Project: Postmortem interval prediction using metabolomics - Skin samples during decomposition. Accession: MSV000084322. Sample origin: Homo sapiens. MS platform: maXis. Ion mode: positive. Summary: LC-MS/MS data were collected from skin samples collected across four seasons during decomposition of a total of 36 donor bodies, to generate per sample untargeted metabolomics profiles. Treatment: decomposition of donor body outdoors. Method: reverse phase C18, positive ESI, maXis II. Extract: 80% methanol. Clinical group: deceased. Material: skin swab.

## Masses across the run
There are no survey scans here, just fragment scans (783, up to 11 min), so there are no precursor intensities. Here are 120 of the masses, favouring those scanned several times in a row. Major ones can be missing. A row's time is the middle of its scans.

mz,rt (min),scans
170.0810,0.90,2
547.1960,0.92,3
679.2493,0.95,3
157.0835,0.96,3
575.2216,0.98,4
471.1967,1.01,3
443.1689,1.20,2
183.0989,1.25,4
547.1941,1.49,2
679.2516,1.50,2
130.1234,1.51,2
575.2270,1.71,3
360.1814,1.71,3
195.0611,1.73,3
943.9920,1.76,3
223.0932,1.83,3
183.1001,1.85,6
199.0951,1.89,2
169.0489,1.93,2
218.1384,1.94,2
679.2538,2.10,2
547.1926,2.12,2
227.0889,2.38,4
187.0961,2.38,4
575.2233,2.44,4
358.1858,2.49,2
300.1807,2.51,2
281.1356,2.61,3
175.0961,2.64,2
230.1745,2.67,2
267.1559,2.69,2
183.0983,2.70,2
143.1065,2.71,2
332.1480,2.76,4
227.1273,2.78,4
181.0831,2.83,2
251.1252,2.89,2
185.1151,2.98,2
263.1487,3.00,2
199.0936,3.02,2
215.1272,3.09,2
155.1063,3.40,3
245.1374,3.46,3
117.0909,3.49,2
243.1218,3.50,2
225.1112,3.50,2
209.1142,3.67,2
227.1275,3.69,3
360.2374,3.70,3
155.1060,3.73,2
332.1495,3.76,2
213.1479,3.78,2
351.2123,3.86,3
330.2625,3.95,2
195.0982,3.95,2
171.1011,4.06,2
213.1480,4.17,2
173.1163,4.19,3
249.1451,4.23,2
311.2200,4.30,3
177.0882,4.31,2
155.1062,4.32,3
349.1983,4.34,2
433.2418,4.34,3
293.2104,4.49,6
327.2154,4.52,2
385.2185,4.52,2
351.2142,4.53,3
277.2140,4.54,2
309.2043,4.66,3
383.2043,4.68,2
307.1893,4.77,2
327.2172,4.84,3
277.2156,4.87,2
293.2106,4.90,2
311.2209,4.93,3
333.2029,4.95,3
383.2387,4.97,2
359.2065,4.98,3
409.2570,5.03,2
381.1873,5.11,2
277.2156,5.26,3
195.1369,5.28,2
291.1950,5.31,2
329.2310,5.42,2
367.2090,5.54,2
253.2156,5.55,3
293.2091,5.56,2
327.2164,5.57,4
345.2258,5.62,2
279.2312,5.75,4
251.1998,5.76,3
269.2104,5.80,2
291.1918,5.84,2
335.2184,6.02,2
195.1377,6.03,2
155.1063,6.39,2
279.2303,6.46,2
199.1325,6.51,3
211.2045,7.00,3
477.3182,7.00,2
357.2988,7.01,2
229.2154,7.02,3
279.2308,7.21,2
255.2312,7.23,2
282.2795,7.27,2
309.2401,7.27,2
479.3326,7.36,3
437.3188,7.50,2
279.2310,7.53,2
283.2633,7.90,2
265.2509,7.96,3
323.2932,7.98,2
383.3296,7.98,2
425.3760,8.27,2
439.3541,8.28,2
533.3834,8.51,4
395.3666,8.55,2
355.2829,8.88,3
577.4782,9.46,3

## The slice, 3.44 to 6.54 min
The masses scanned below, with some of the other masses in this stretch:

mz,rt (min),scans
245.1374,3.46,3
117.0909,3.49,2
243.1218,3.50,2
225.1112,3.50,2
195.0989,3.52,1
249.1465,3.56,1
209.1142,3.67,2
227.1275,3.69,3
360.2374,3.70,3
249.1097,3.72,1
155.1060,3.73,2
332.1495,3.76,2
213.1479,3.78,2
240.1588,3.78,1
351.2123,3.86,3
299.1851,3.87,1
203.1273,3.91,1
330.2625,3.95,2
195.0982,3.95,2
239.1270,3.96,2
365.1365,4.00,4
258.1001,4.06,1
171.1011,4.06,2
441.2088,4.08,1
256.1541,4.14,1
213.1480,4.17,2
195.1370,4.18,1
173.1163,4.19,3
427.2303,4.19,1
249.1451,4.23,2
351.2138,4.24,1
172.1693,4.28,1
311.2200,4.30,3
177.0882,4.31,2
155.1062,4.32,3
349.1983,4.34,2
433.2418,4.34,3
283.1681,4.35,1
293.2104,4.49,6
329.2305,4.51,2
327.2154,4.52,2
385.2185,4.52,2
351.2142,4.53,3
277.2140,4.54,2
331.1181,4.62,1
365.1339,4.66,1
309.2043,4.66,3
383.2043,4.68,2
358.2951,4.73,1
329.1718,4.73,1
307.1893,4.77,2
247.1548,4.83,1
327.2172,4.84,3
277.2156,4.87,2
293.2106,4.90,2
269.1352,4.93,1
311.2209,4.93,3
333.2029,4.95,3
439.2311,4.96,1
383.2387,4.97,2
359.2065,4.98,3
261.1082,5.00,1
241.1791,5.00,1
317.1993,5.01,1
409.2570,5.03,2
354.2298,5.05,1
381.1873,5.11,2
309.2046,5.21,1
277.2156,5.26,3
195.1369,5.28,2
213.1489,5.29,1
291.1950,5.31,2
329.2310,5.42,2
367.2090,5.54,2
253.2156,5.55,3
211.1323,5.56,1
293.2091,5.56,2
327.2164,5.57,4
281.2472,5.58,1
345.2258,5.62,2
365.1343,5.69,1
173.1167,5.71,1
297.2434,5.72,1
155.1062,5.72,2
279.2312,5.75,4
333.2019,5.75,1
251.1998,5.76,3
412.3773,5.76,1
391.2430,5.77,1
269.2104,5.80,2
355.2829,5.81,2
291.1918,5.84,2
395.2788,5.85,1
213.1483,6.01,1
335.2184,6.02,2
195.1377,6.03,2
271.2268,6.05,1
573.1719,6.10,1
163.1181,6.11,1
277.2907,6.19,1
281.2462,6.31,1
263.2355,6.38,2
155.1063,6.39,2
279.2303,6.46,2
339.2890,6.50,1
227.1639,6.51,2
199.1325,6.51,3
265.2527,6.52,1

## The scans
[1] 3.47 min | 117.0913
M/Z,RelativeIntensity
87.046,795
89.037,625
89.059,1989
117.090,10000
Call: C6H13O2+; most likely C6H12O2 as [M+H]+. No structure assigned.
Peak formulas, by exact mass:
- 87.046 C4H7O2+ (loss of C2H6)
- 89.059 C4H9O2+ (loss of C2H4)
- 117.090 precursor
Structure candidates for C6H12O2 [M+H]+, most likely first:
- Ethyl isobutyrate, CCOC(=O)C(C)C: 23%
- Methyl (R)-2-methylbutanoate, CCC(C)C(=O)OC: 7%
- Methyl pentanoate, CCCCC(=O)OC: 7%
- CCC(C)CC(=O)O: 6%
- Butyl acetate, CCCCOC(C)=O: 5%
- other: 52%

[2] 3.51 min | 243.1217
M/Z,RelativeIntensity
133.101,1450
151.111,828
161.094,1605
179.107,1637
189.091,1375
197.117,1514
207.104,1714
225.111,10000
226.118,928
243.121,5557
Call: Ion formula C12H19O5+; adduct and structure open.
Peak formulas, by exact mass:
- 133.101 C10H13+
- 151.111 C10H15O+ (loss of C2H4O4)
- 179.107 C11H15O2+ (loss of CH2O2 + H2O)
- 189.091 C12H13O2+ (loss of 3 H2O)
- 197.117 C11H17O3+ (loss of CH2O2)
- 207.104 C12H15O3+ (loss of 2 H2O)
- 225.111 C12H17O4+ (loss of H2O)
- 243.121 precursor

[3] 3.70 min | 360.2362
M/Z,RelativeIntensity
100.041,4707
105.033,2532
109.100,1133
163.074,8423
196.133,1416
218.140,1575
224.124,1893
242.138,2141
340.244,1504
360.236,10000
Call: Low-mass fragments fit 100.041 C4H6NO2+. Candidate ion formulas, none certain: C18H34NO6+, score 0.45.

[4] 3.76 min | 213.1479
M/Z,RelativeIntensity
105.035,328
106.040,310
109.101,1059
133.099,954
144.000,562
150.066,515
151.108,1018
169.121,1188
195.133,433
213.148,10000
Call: Ion formula probably C12H21O3+.

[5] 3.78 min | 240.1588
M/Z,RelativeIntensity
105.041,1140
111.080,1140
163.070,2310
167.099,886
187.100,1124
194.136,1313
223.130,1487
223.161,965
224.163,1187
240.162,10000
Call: Ion formula probably C13H22NO3+. A better scan would help confirm this.

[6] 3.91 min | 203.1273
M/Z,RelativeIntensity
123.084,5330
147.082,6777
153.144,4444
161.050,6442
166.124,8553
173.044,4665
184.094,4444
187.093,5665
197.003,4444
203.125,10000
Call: Ion formula C10H19O4+; adduct and structure open. A better scan would help confirm this. Some main peaks are unassigned, so the spectrum may be mixed.

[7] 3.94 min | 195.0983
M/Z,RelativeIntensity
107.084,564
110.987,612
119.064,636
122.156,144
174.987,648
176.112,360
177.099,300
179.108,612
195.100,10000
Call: Ion formula C9H16NaO3+; adduct and structure open. Another ion of the same compound would help confirm this.

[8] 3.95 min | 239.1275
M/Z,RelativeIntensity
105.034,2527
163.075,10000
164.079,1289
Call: C13H19O4+; most likely C13H18O4 as [M+H]+. No structure assigned.
Peak formulas, by exact mass:
- 105.034 C7H5O+
- 163.075 C10H11O2+ (loss of C3H8O2)
Structure candidates for C13H18O4 [M+H]+, most likely first:
- 1-(2-hydroxypropoxy)propan-2-yl benzoate, CC(O)COCC(C)OC(=O)c1ccccc1: 19%
- 1-(1-hydroxypropan-2-yloxy)propan-2-yl benzoate, CC(CO)OCC(C)OC(=O)c1ccccc1: 9%
- 2-(2-hydroxypropoxy)propyl benzoate, CC(O)COC(C)COC(=O)c1ccccc1: 8%
- 3-(3-hydroxypropoxy)propyl benzoate, O=C(OCCCOCCCO)c1ccccc1: 6%
- 2-(1-hydroxypropan-2-yloxy)propyl benzoate, CC(CO)OC(C)COC(=O)c1ccccc1: 4%
- other: 54%

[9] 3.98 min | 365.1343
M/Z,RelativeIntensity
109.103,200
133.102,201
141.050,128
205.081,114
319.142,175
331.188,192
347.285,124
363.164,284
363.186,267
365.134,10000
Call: Ion formula probably C20H22NaO5+. Another ion of the same compound would help confirm this.

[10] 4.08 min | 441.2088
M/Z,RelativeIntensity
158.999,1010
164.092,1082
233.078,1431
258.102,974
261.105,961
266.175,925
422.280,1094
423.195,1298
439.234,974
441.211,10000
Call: Ion formula probably C20H34NaO9+. Another ion of the same compound would help confirm this.

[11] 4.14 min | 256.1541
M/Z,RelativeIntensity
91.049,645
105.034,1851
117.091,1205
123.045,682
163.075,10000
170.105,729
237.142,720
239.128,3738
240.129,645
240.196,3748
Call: Ion formula probably C13H22NO4+.
Peak formulas, by exact mass:
- 105.034 C7H5O+
- 117.091 C6H13O2+
- 123.045 C7H7O2+
- 163.075 C10H11O2+
- 239.128 C13H19O4+ (loss of NH3)

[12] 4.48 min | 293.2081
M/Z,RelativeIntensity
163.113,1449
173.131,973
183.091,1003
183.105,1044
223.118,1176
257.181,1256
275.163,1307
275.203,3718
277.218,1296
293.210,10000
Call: Ion formula C18H29O3+; adduct and structure open. A better scan would help confirm this.

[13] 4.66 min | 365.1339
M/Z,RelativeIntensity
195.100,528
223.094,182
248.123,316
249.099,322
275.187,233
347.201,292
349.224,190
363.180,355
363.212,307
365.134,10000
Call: Ion formula probably C20H22NaO5+. Another ion of the same compound would help confirm this.

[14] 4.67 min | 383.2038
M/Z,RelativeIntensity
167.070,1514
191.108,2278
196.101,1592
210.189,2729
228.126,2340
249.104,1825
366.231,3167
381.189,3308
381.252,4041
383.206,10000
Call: Not annotated.

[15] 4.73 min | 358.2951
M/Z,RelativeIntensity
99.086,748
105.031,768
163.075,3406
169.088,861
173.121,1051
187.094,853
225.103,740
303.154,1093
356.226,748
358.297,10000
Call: Unassigned.

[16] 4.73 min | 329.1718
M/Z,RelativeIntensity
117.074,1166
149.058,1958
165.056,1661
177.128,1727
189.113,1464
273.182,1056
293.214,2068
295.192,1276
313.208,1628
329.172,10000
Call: Ion formula probably C20H25O4+. A better scan would help confirm this.

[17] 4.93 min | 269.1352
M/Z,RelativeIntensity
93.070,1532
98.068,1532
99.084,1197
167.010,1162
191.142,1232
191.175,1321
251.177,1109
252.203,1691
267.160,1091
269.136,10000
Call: Low-mass fragments fit 93.070 C7H9+.

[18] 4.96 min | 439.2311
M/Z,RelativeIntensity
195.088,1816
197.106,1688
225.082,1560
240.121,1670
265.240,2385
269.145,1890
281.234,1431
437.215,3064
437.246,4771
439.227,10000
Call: Ion formula probably C21H36NaO8+. Another ion of the same compound would help confirm this.

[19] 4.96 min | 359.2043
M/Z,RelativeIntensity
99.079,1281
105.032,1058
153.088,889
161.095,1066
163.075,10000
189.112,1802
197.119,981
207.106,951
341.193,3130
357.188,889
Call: Ion formula probably C18H31O7+. The call may need more than this one scan.
Peak formulas, by exact mass:
- 105.032 C7H5O+
- 161.095 C11H13O+
- 163.075 C10H11O2+
- 189.112 C9H17O4+
- 197.119 C11H17O3+
- 341.193 C18H29O6+ (loss of H2O)

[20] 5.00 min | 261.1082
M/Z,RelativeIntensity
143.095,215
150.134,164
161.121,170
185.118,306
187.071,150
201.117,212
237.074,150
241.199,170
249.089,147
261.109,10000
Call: Ion formula probably C13H18NaO4+. Another ion of the same compound would help confirm this.

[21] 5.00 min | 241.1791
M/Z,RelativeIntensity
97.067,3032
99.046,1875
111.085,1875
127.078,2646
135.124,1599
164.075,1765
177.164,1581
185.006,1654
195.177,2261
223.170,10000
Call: Ion formula probably C14H25O3+. Some main peaks are unassigned, so the spectrum may be mixed.

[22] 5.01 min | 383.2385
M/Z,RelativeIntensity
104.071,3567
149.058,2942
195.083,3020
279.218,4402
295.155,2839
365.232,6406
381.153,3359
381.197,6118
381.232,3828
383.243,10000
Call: Neutral losses: H2O to 365.232. Low-mass fragments fit 104.071 C4H10NO2+.

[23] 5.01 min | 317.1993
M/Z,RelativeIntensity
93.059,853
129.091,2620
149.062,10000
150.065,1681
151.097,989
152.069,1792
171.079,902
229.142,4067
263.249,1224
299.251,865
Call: No confident match or formula.

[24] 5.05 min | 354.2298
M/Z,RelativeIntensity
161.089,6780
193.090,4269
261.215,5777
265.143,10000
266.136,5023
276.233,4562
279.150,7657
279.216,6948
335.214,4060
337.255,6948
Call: No annotation.

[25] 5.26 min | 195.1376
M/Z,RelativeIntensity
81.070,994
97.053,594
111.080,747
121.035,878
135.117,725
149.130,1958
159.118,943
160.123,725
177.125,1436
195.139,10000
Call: Ion formula C12H19O2+; adduct and structure open.

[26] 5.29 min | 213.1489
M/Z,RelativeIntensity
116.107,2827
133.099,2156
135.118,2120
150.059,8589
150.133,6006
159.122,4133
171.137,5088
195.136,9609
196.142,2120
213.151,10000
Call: Low-mass fragments fit 135.118 C10H15+.

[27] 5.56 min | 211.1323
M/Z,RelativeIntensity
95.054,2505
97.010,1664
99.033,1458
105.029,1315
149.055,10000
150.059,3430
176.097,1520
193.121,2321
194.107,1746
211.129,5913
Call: Neutral losses: NH3 to 194.107, H2O to 193.121, H2O + NH3 to 176.097.

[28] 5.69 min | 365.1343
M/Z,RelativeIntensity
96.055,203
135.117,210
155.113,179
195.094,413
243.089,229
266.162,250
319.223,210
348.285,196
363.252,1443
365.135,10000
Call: Ion formula C20H22NaO5+; adduct and structure open. Another ion of the same compound would help confirm this.

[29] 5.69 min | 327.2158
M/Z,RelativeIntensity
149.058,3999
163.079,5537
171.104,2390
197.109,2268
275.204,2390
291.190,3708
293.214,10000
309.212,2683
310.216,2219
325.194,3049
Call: Ion formula probably C18H31O5+. A better scan would help confirm this. Some main peaks are unassigned, so the spectrum may be mixed.

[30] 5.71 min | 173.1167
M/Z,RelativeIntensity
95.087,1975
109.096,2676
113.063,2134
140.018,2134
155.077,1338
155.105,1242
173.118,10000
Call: Ion formula probably C9H17O3+.

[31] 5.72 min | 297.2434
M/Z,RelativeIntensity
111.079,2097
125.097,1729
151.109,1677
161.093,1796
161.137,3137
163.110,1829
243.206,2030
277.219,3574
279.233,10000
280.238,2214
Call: Ion formula probably C18H33O3+. Some main peaks are unassigned, so the spectrum may be mixed.

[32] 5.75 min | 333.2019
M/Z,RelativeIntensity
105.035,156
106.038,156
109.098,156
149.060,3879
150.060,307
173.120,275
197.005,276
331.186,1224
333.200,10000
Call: Candidate ion formulas, none certain: C15H29N2O6+, score 0.13.

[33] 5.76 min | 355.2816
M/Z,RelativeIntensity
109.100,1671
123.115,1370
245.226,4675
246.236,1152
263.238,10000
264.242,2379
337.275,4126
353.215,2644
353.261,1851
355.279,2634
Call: Probably MG 18:2, C21H38O4, as [M+H]+.
Peak formulas, by exact mass:
- 109.100 C8H13+
- 245.226 C18H29+
- 263.238 C18H31O+ (loss of C3H8O3)
- 337.275 C21H37O3+ (loss of H2O)

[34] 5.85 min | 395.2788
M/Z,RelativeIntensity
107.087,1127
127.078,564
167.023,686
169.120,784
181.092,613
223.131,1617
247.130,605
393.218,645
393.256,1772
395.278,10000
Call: Low-mass fragments fit 107.087 C8H11+.

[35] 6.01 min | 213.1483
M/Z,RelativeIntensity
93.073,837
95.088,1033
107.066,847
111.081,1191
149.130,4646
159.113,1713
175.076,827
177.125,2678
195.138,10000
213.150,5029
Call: C12H21O3+; most likely C12H20O3 as [M+H]+. No structure assigned. A better scan would help confirm this.
Peak formulas, by exact mass:
- 111.081 C7H11O+
- 195.138 C12H19O2+ (loss of H2O)
- 213.150 precursor

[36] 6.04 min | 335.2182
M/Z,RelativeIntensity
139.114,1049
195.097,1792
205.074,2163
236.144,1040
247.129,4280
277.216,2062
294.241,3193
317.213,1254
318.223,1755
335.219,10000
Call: Ion formula C18H32NaO4+; adduct and structure open. Another ion of the same compound would help confirm this.

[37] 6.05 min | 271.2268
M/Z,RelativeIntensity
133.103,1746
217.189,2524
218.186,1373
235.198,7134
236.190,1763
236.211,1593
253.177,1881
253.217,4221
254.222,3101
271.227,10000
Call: Ion formula C16H31O3+; adduct and structure open. A better scan would help confirm this.

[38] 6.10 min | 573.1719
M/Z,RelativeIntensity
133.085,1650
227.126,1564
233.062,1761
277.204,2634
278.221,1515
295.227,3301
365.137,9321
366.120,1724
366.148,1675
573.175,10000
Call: Ion formula probably C30H30NaO10+. A better scan would help confirm this.

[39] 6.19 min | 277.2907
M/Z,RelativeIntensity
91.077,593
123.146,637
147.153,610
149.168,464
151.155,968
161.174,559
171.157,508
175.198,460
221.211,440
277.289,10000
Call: No annotation.

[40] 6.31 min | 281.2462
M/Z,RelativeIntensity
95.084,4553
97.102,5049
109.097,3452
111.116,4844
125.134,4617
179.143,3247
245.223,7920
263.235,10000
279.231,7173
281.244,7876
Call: Neutral losses: H2O to 263.235. Low-mass fragments fit 125.134 C9H17+, 111.116 C8H15+, 97.102 C7H13+.

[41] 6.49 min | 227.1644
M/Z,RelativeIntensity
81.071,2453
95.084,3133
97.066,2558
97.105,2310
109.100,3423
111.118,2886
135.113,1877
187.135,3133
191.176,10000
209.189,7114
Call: Low-mass fragments fit 111.118 C8H15+, 81.071 C6H9+.

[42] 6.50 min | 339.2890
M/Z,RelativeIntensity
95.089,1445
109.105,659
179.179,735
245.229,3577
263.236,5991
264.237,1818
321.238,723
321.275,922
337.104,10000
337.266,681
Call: Ion formula C21H39O3+; adduct and structure open. A better scan would help confirm this.

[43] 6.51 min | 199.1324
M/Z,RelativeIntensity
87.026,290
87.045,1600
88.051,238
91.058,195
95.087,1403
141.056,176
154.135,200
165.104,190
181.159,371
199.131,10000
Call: Ion formula probably C11H19O3+.
Peak formulas, by exact mass:
- 87.045 C4H7O2+
- 95.087 C7H11+
- 141.056 C7H9O3+ (loss of C4H10)
- 199.131 precursor

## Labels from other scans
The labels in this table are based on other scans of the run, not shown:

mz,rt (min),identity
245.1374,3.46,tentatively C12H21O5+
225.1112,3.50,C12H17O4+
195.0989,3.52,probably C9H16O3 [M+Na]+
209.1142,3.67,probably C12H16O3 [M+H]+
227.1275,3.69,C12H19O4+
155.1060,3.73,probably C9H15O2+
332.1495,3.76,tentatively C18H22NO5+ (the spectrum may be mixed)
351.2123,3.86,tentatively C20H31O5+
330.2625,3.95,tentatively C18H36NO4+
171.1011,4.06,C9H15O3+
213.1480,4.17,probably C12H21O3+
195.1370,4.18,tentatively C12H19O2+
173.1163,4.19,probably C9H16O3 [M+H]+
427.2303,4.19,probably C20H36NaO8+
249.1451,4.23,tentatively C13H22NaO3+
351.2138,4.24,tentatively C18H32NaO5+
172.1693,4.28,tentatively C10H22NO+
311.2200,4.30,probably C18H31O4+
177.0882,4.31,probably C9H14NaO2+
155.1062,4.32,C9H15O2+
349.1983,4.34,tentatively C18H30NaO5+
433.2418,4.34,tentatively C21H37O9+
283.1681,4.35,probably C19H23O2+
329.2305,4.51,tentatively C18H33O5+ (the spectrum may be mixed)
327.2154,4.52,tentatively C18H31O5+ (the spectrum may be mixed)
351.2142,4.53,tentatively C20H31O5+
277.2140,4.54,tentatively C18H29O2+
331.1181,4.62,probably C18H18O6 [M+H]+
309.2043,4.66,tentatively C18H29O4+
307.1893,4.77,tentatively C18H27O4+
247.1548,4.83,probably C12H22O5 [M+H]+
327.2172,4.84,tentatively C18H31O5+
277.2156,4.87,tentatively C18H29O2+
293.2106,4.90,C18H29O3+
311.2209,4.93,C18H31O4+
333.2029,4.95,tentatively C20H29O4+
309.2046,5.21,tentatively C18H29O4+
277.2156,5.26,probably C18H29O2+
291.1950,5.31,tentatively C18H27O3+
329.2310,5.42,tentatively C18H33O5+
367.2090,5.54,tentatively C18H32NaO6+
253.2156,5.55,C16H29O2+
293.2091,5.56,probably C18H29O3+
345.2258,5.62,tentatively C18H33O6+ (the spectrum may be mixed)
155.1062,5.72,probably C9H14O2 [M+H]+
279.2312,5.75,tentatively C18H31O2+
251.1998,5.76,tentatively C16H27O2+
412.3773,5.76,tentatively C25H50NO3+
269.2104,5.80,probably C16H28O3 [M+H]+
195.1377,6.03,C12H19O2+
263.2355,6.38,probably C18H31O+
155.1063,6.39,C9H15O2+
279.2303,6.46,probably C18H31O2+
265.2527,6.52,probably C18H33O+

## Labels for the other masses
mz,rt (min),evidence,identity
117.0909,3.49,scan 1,probably C6H12O2 [M+H]+
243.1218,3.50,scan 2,C12H19O5+
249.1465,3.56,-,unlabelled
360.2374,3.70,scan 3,unlabelled
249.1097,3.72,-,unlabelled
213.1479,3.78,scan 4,tentatively C12H21O3+
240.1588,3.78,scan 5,tentatively C13H22NO3+
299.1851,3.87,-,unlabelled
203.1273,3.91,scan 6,probably C10H19O4+ (the spectrum may be mixed)
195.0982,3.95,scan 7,probably C9H16NaO3+
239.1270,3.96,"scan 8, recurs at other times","probably C13H18O4 [M+H]+ (perhaps background, or a peak's tail)"
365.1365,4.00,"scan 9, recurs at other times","tentatively C20H22NaO5+ (perhaps background, or a peak's tail)"
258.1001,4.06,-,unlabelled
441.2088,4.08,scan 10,tentatively C20H34NaO9+
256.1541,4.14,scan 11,tentatively C13H22NO4+
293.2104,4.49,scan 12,probably C18H29O3+
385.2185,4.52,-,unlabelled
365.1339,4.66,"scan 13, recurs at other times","tentatively C20H22NaO5+ (perhaps background, or a peak's tail)"
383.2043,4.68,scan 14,unlabelled
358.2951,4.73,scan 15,unlabelled
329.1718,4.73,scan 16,tentatively C20H25O4+
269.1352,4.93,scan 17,unlabelled
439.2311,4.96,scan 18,tentatively C21H36NaO8+
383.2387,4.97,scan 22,unlabelled
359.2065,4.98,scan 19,tentatively C18H31O7+
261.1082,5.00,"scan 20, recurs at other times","tentatively C13H18NaO4+ (perhaps background, or a peak's tail)"
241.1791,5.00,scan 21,tentatively C14H25O3+ (the spectrum may be mixed)
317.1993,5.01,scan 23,unlabelled
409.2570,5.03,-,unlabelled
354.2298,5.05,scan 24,unlabelled
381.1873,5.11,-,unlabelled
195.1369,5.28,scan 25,probably C12H19O2+
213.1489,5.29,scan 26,unlabelled
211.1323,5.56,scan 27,unlabelled
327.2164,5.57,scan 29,tentatively C18H31O5+ (the spectrum may be mixed)
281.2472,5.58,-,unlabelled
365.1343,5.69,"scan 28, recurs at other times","probably C20H22NaO5+ (perhaps background, or a peak's tail)"
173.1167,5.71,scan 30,tentatively C9H17O3+
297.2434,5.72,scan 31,tentatively C18H33O3+ (the spectrum may be mixed)
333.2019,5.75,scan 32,unlabelled
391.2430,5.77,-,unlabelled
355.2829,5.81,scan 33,"likely MG 18:2, C21H38O4 [M+H]+"
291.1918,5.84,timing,probably [M+Na]+ of the molecule that gives 269.2104 (C16H28O3)
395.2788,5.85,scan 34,unlabelled
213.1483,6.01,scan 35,probably C12H20O3 [M+H]+
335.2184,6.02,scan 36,probably C18H32NaO4+
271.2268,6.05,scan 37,probably C16H31O3+
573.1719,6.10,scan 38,tentatively C30H30NaO10+
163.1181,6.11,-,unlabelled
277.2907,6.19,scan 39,unlabelled
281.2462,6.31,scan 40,unlabelled
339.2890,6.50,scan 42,probably C21H39O3+
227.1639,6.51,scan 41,unlabelled
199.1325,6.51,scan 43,tentatively C11H19O3+

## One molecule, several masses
- At 5.80 min, 2 masses probably come from one molecule, C16H28O3: 269.2104 [M+H]+ and 291.1918 [M+Na]+.